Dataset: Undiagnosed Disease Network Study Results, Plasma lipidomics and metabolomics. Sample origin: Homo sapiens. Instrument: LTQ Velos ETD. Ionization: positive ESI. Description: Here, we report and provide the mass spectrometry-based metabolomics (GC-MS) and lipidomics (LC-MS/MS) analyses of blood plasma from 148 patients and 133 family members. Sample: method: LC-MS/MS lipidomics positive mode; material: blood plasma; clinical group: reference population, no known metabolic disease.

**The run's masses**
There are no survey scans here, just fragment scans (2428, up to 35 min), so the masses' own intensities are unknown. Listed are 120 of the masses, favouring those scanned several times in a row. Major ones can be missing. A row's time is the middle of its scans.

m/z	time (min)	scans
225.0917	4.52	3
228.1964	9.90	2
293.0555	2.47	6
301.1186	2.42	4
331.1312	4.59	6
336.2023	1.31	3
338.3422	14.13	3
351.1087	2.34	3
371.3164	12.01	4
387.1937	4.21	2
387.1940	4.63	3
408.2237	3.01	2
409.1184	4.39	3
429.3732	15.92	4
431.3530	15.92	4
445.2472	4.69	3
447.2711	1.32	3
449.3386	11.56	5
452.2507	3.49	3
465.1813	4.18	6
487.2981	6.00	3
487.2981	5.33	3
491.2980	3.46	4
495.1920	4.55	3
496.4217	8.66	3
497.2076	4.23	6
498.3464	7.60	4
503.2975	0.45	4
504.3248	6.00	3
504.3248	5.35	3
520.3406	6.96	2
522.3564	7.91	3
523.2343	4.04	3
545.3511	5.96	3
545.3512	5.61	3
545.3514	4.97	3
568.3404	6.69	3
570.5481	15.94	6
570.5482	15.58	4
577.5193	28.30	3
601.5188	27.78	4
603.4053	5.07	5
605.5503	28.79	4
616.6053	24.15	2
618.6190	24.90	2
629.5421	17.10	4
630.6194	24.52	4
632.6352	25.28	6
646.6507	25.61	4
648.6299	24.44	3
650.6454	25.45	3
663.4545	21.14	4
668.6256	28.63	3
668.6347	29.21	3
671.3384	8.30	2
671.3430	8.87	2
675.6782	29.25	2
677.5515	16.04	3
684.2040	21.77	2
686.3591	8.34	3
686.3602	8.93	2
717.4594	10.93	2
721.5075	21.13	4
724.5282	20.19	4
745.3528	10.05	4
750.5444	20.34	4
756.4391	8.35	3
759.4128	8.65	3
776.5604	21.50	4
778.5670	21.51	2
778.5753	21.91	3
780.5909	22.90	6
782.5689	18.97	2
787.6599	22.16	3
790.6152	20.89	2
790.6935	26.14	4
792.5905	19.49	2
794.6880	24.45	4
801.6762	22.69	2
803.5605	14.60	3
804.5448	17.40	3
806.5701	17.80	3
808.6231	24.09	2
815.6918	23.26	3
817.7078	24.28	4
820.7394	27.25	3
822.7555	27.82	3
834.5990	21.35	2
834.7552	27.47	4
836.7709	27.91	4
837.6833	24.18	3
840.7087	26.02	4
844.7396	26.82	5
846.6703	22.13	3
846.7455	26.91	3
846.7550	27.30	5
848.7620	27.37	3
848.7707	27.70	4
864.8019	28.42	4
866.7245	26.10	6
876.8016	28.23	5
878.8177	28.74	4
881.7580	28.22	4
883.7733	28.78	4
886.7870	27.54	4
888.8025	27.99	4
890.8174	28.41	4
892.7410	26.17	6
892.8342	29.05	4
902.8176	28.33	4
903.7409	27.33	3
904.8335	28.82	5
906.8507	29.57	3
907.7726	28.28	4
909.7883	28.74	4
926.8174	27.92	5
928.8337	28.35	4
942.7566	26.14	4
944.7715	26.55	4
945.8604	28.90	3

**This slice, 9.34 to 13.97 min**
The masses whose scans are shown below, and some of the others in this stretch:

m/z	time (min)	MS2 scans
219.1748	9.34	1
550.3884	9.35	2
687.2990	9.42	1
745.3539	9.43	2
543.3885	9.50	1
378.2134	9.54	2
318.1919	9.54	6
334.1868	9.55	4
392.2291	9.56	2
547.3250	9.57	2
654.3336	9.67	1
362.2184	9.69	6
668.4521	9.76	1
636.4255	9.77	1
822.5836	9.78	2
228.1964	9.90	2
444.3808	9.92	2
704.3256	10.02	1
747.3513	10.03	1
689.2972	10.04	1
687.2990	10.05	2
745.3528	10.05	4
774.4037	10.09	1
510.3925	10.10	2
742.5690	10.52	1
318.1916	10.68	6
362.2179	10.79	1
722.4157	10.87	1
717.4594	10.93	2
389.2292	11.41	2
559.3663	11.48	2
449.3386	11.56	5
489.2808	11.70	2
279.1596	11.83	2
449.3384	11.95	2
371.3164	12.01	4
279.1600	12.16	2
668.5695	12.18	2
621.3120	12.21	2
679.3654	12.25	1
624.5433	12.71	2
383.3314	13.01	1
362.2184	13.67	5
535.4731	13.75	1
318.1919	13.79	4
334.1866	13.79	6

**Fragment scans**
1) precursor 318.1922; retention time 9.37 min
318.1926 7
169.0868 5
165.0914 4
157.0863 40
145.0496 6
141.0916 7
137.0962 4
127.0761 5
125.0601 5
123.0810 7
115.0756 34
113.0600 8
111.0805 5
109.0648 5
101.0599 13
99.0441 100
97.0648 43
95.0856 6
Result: Ion C15H28NO6+, likely [M+NH4]+ of C15H24O6; structure open. Estimated probability 0.87.
Peak formulas, by exact mass: 95.0856 C7H11+ | 97.0648 C6H9O+ | 99.0441 C5H7O2+ | 101.0599 C5H9O2+ | 109.0648 C7H9O+ | 111.0805 C7H11O+ | 113.0600 C6H9O2+ | 115.0756 C6H11O2+ | 123.0810 C8H11O+ (C7H17NO5 lost) | 125.0601 C7H9O2+ (C8H19NO4 lost) | 127.0761 C7H11O2+ (C8H17NO4 lost) | 137.0962 C9H13O+ (C6H15NO5 lost) | 141.0916 C8H13O2+ (C7H15NO4 lost) | 145.0496 C6H9O4+ (C9H19NO2 lost) | 157.0863 C8H13O3+ (C7H15NO3 lost) | 165.0914 C10H13O2+ | 169.0868 C9H13O3+ (C6H15NO3 lost) | 318.1926 precursor
Candidates for C15H24O6 [M+NH4]+, with the chance of each: 0.11 CC=COC1C(C2COC(C)(C)O2)OC2OC(C)(C)OC21 | 0.89 other

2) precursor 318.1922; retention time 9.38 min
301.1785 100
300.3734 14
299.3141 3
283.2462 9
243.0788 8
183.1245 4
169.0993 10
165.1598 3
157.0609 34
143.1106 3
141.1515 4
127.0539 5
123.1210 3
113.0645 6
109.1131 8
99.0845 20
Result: Composition C15H28NO6+; not identified further. This scan alone may not settle the call. Some main peaks are unassigned, so the spectrum may be mixed.

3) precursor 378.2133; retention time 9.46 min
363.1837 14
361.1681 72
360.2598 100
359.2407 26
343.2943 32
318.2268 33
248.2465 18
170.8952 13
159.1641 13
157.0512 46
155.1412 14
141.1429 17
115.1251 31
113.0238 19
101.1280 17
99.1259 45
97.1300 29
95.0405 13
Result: Small ions: 157.0512 C8H5N4+, 113.0238 C5H5O3+.

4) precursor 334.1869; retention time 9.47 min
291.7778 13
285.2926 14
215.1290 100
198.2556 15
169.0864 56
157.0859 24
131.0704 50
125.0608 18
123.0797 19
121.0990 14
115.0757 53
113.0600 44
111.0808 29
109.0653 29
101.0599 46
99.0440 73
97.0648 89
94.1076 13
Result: Tentative composition C15H28NO7+. This spectrum alone may not be enough to confirm it. Estimated probability 0.78.
Peak formulas, by exact mass: 97.0648 C6H9O+ | 99.0440 C5H7O2+ | 101.0599 C5H9O2+ | 109.0653 C7H9O+ | 111.0808 C7H11O+ | 113.0600 C6H9O2+ | 115.0757 C6H11O2+ | 125.0608 C7H9O2+ | 131.0704 C6H11O3+ | 157.0859 C8H13O3+ (C7H15NO4 lost) | 169.0864 C9H13O3+ (C6H15NO4 lost) | 215.1290 C11H19O4+ (C4H9NO3 lost)

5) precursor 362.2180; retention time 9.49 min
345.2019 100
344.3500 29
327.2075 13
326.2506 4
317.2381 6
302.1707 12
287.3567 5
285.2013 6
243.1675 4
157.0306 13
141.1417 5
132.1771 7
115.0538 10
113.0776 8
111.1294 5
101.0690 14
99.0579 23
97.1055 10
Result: Composition C17H32NO7+; not identified further. This scan alone may not settle the call. Some main peaks are unassigned, so the spectrum may be mixed.

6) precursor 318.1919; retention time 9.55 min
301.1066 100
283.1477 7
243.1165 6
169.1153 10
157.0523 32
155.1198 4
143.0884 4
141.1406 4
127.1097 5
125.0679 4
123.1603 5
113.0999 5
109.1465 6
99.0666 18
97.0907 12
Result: Composition C15H28NO6+; not identified further. This scan alone may not settle the call. Some main peaks are unassigned, so the spectrum may be mixed.

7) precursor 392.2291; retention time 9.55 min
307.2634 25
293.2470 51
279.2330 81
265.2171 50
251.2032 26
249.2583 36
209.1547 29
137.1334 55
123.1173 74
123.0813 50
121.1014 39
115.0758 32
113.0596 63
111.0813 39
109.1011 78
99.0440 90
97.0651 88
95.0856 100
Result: Tentative composition C18H34NO8+. This scan alone may not settle the call. Estimated probability 0.74.
Peak formulas, by exact mass: 95.0856 C7H11+ | 97.0651 C6H9O+ | 99.0440 C5H7O2+ | 109.1011 C8H13+ | 111.0813 C7H11O+ | 113.0596 C6H9O2+ | 115.0758 C6H11O2+ | 121.1014 C9H13+ | 123.0813 C8H11O+ | 123.1173 C9H15+ | 137.1334 C10H17+ | 209.1547 C13H21O2+ (C5H13NO6 lost) | 265.2171 C17H29O2+ (CH5NO6 lost)

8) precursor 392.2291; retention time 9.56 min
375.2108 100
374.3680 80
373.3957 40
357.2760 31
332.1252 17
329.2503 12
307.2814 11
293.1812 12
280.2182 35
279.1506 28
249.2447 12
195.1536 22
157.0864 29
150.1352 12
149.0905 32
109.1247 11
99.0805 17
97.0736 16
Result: Tentative composition C18H34NO8+. This scan alone may not settle the call.

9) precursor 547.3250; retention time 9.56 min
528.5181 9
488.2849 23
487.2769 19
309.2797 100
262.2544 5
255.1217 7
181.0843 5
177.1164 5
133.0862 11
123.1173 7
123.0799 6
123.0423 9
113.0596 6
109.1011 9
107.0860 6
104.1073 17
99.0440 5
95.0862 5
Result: Small ions: 133.0862 C6H13O3+, 123.1173 C9H15+, 113.0596 C6H9O2+, 109.1011 C8H13+, 107.0860 C8H11+, 104.1073 C5H14NO+. Commonly read as 104.1073 (choline), though other structures fit.

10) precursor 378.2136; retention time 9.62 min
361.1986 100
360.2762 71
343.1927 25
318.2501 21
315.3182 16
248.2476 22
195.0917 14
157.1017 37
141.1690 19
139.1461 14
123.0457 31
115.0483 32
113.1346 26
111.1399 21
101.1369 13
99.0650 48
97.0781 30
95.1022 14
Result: Small ions: 157.1017 C12H13+.

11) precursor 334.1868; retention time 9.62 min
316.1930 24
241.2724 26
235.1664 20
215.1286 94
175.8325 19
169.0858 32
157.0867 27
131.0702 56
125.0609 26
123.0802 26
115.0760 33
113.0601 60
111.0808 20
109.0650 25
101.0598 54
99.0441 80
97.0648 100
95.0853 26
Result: Ion C15H28NO7+, likely [M+NH4]+ of C15H24O7; structure open. This scan alone may not settle the call. Estimated probability 0.73.
Peak formulas, by exact mass: 95.0853 C7H11+ | 97.0648 C6H9O+ | 99.0441 C5H7O2+ | 101.0598 C5H9O2+ | 109.0650 C7H9O+ | 111.0808 C7H11O+ | 113.0601 C6H9O2+ | 115.0760 C6H11O2+ | 123.0802 C8H11O+ | 125.0609 C7H9O2+ | 131.0702 C6H11O3+ | 157.0867 C8H13O3+ (C7H15NO4 lost) | 169.0858 C9H13O3+ (C6H15NO4 lost) | 215.1286 C11H19O4+ (C4H9NO3 lost)

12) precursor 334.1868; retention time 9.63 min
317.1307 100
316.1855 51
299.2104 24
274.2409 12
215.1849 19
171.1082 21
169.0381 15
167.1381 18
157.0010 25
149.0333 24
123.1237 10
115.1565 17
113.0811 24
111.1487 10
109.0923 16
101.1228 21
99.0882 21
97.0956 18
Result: Composition C15H28NO7+; not identified further. This scan alone may not settle the call. Some main peaks are unassigned, so the spectrum may be mixed.

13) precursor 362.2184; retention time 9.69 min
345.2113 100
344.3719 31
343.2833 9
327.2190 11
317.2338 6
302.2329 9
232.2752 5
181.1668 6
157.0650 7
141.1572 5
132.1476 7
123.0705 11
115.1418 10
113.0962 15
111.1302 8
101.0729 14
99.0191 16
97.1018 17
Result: Composition C17H32NO7+; not identified further. This scan alone may not settle the call.

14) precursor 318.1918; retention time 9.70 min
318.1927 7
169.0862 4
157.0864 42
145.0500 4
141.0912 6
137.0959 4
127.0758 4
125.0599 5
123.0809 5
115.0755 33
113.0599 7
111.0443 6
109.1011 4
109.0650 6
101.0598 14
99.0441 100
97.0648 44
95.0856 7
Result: Ion C15H28NO6+, likely [M+NH4]+ of C15H24O6; structure open. Estimated probability 0.88.
Peak formulas, by exact mass: 95.0856 C7H11+ | 97.0648 C6H9O+ | 99.0441 C5H7O2+ | 101.0598 C5H9O2+ | 109.0650 C7H9O+ | 109.1011 C8H13+ | 111.0443 C6H7O2+ | 113.0599 C6H9O2+ | 115.0755 C6H11O2+ | 123.0809 C8H11O+ (C7H17NO5 lost) | 125.0599 C7H9O2+ (C8H19NO4 lost) | 127.0758 C7H11O2+ (C8H17NO4 lost) | 141.0912 C8H13O2+ (C7H15NO4 lost) | 145.0500 C6H9O4+ (C9H19NO2 lost) | 157.0864 C8H13O3+ (C7H15NO3 lost) | 169.0862 C9H13O3+ (C6H15NO3 lost) | 318.1927 precursor
Candidates for C15H24O6 [M+NH4]+, with the chance of each: 0.11 CC=COC1C(C2COC(C)(C)O2)OC2OC(C)(C)OC21 | 0.89 other

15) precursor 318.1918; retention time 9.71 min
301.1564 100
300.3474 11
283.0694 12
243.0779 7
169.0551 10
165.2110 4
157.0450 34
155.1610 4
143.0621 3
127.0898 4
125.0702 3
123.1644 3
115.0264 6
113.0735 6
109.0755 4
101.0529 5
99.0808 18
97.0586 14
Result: Tentative composition C15H28NO6+. This scan alone may not settle the call. Some main peaks are unassigned, so the spectrum may be mixed.

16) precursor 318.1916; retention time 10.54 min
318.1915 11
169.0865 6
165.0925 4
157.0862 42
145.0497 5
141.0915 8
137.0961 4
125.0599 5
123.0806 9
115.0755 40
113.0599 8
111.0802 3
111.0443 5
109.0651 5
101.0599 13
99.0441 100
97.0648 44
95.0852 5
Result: Ion C15H28NO6+, likely [M+NH4]+ of C15H24O6; structure open. Estimated probability 0.87.
Peak formulas, by exact mass: 95.0852 C7H11+ | 97.0648 C6H9O+ | 99.0441 C5H7O2+ | 101.0599 C5H9O2+ | 109.0651 C7H9O+ | 111.0443 C6H7O2+ | 113.0599 C6H9O2+ | 115.0755 C6H11O2+ | 123.0806 C8H11O+ (C7H17NO5 lost) | 125.0599 C7H9O2+ (C8H19NO4 lost) | 137.0961 C9H13O+ (C6H15NO5 lost) | 141.0915 C8H13O2+ (C7H15NO4 lost) | 145.0497 C6H9O4+ (C9H19NO2 lost) | 157.0862 C8H13O3+ (C7H15NO3 lost) | 169.0865 C9H13O3+ (C6H15NO3 lost) | 318.1915 precursor
Candidates for C15H24O6 [M+NH4]+, with the chance of each: 0.11 CC=COC1C(C2COC(C)(C)O2)OC2OC(C)(C)OC21 | 0.89 other

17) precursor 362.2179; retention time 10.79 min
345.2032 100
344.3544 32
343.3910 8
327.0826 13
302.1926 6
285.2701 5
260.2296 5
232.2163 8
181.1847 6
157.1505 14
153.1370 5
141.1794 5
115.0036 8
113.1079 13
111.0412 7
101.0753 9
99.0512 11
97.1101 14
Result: Composition C17H32NO7+; not identified further. This scan alone may not settle the call. Some main peaks are unassigned, so the spectrum may be mixed.

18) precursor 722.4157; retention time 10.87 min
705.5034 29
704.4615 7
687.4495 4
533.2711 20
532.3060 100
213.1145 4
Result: Tentatively Antioxidant TH-1790, Cc1cc(C(C)(C)C)c(O)c(C)c1Cn1c(=O)n(Cc2c(C)cc(C(C)(C)C)c(O)c2C)c(=O)n(Cc2c(C)cc(C(C)(C)C)c(O)c2C)c1=O (C42H57N3O6, [M+Na]+). Estimated probability 0.52. Likely class: Benzene and substituted derivatives. This scan alone may not settle the call.
Candidates for C42H57N3O6 [M+Na]+, with the chance of each: 0.52 Antioxidant TH-1790, Cc1cc(C(C)(C)C)c(O)c(C)c1Cn1c(=O)n(Cc2c(C)cc(C(C)(C)C)c(O)c2C)c(=O)n(Cc2c(C)cc(C(C)(C)C)c(O)c2C)c1=O | 0.03 CCc1cc(Cn2c(=O)n(Cc3cc(CC)c(O)c(C(C)(C)C)c3)c(=O)n(Cc3cc(CC)c(O)c(C(C)(C)C)c3)c2=O)cc(C(C)(C)C)c1O | 0.03 CC(C)c1cc(Cn2c(=O)n(Cc3cc(C(C)C)c(O)c(C(C)C)c3)c(=O)n(Cc3cc(C(C)C)c(O)c(C(C)C)c3)c2=O)cc(C(C)C)c1O | 0.42 other

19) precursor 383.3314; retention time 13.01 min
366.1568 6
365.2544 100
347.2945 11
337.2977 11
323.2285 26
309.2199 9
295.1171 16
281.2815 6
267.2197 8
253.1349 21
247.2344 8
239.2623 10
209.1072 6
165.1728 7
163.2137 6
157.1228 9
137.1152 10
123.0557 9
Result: Small ions: 157.1228 C9H17O2+, 123.0557 C6H7N2O+.

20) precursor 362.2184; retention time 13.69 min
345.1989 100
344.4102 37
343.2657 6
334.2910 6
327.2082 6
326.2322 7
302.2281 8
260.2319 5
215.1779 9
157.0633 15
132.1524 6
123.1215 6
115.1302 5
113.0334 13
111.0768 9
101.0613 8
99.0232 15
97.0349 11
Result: Composition C17H32NO7+; not identified further. This scan alone may not settle the call. Some main peaks are unassigned, so the spectrum may be mixed.

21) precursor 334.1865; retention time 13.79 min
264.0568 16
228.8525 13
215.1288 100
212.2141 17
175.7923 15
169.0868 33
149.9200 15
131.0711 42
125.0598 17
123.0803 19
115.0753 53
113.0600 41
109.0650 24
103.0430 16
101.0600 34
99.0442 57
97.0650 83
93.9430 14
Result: Ion C15H28NO7+, likely [M+NH4]+ of C15H24O7; structure open. This scan alone may not settle the call. Estimated probability 0.75.
Peak formulas, by exact mass: 97.0650 C6H9O+ | 99.0442 C5H7O2+ | 101.0600 C5H9O2+ | 109.0650 C7H9O+ | 113.0600 C6H9O2+ | 115.0753 C6H11O2+ | 123.0803 C8H11O+ | 125.0598 C7H9O2+ | 131.0711 C6H11O3+ | 169.0868 C9H13O3+ (C6H15NO4 lost) | 215.1288 C11H19O4+ (C4H9NO3 lost)

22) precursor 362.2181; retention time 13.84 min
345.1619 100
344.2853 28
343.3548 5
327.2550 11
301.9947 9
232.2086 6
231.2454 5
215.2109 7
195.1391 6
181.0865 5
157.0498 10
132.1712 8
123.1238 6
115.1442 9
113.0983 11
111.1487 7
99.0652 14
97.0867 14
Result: Composition C17H32NO7+; not identified further. This scan alone may not settle the call. Some main peaks are unassigned, so the spectrum may be mixed.

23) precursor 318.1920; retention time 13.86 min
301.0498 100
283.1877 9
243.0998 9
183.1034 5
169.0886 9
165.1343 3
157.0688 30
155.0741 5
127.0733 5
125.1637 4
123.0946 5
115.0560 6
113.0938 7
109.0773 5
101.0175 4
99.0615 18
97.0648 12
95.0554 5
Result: Composition C15H28NO6+; not identified further. This scan alone may not settle the call. Some main peaks are unassigned, so the spectrum may be mixed.

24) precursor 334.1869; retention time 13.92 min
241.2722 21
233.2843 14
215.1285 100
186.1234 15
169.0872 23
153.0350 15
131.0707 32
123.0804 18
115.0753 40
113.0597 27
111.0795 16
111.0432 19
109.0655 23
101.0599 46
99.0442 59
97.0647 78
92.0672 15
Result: Ion C15H28NO7+, likely [M+NH4]+ of C15H24O7; structure open. This scan alone may not settle the call. Estimated probability 0.74.
Peak formulas, by exact mass: 97.0647 C6H9O+ | 99.0442 C5H7O2+ | 101.0599 C5H9O2+ | 109.0655 C7H9O+ | 113.0597 C6H9O2+ | 115.0753 C6H11O2+ | 123.0804 C8H11O+ | 131.0707 C6H11O3+ | 169.0872 C9H13O3+ (C6H15NO4 lost) | 215.1285 C11H19O4+ (C4H9NO3 lost)

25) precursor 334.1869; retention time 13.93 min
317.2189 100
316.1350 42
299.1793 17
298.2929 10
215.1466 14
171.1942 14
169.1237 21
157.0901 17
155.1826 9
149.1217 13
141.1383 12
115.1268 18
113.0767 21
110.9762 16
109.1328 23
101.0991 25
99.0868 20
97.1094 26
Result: Tentative composition C15H28NO7+. This scan alone may not settle the call. Some main peaks are unassigned, so the spectrum may be mixed.

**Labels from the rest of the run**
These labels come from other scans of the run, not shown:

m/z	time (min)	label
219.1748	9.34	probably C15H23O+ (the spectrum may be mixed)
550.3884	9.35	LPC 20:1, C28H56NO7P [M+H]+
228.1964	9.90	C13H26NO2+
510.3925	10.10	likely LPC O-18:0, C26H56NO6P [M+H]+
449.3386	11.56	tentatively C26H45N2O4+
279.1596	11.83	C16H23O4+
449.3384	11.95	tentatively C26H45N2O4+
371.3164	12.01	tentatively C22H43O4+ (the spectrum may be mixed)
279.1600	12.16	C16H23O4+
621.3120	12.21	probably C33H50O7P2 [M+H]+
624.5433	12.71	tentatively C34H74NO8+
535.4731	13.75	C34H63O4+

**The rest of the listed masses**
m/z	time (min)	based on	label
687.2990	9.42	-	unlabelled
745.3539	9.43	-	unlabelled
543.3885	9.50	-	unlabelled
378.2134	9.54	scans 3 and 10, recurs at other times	unlabelled (perhaps background, or a peak's tail)
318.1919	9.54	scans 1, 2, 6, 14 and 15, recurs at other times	probably C15H24O6 [M+NH4]+ (perhaps background, or a peak's tail)
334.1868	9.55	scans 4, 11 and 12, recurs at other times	probably C15H24O7 [M+NH4]+ (perhaps background, or a peak's tail)
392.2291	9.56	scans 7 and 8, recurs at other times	tentatively C18H34NO8+ (perhaps background, or a peak's tail)
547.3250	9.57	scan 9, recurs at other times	unlabelled (perhaps background, or a peak's tail)
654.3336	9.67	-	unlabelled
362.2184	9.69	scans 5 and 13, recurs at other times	probably C17H32NO7+ (the spectrum may be mixed) (perhaps background, or a peak's tail)
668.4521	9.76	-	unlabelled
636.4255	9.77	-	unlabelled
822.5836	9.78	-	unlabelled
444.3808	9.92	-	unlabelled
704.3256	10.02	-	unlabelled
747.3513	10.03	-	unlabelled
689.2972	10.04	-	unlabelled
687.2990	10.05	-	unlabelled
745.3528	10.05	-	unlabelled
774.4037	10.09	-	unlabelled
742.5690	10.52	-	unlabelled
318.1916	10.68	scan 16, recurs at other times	probably C15H24O6 [M+NH4]+ (perhaps background, or a peak's tail)
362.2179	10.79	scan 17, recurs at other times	probably C17H32NO7+ (the spectrum may be mixed) (perhaps background, or a peak's tail)
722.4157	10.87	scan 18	tentatively Antioxidant TH-1790, C42H57N3O6 [M+Na]+, usually a lab contaminant
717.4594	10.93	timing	probably [M+NH4]+ of the molecule that gives 722.4157 (tentatively Antioxidant TH-1790), usually a lab contaminant
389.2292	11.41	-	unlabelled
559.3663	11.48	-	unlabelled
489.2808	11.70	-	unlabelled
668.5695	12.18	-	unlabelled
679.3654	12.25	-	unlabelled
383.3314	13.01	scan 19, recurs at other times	unlabelled (perhaps background, or a peak's tail)
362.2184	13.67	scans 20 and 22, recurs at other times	probably C17H32NO7+ (the spectrum may be mixed) (perhaps background, or a peak's tail)
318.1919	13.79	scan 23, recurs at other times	probably C15H28NO6+ (the spectrum may be mixed) (perhaps background, or a peak's tail)
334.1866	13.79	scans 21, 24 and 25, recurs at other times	probably C15H24O7 [M+NH4]+ (perhaps background, or a peak's tail)

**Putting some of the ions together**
- At 10.87 min, 2 masses probably come from one molecule, tentatively Antioxidant TH-1790 (C42H57N3O6), usually a lab contaminant: 722.4157 [M+Na]+ and 717.4594 [M+NH4]+.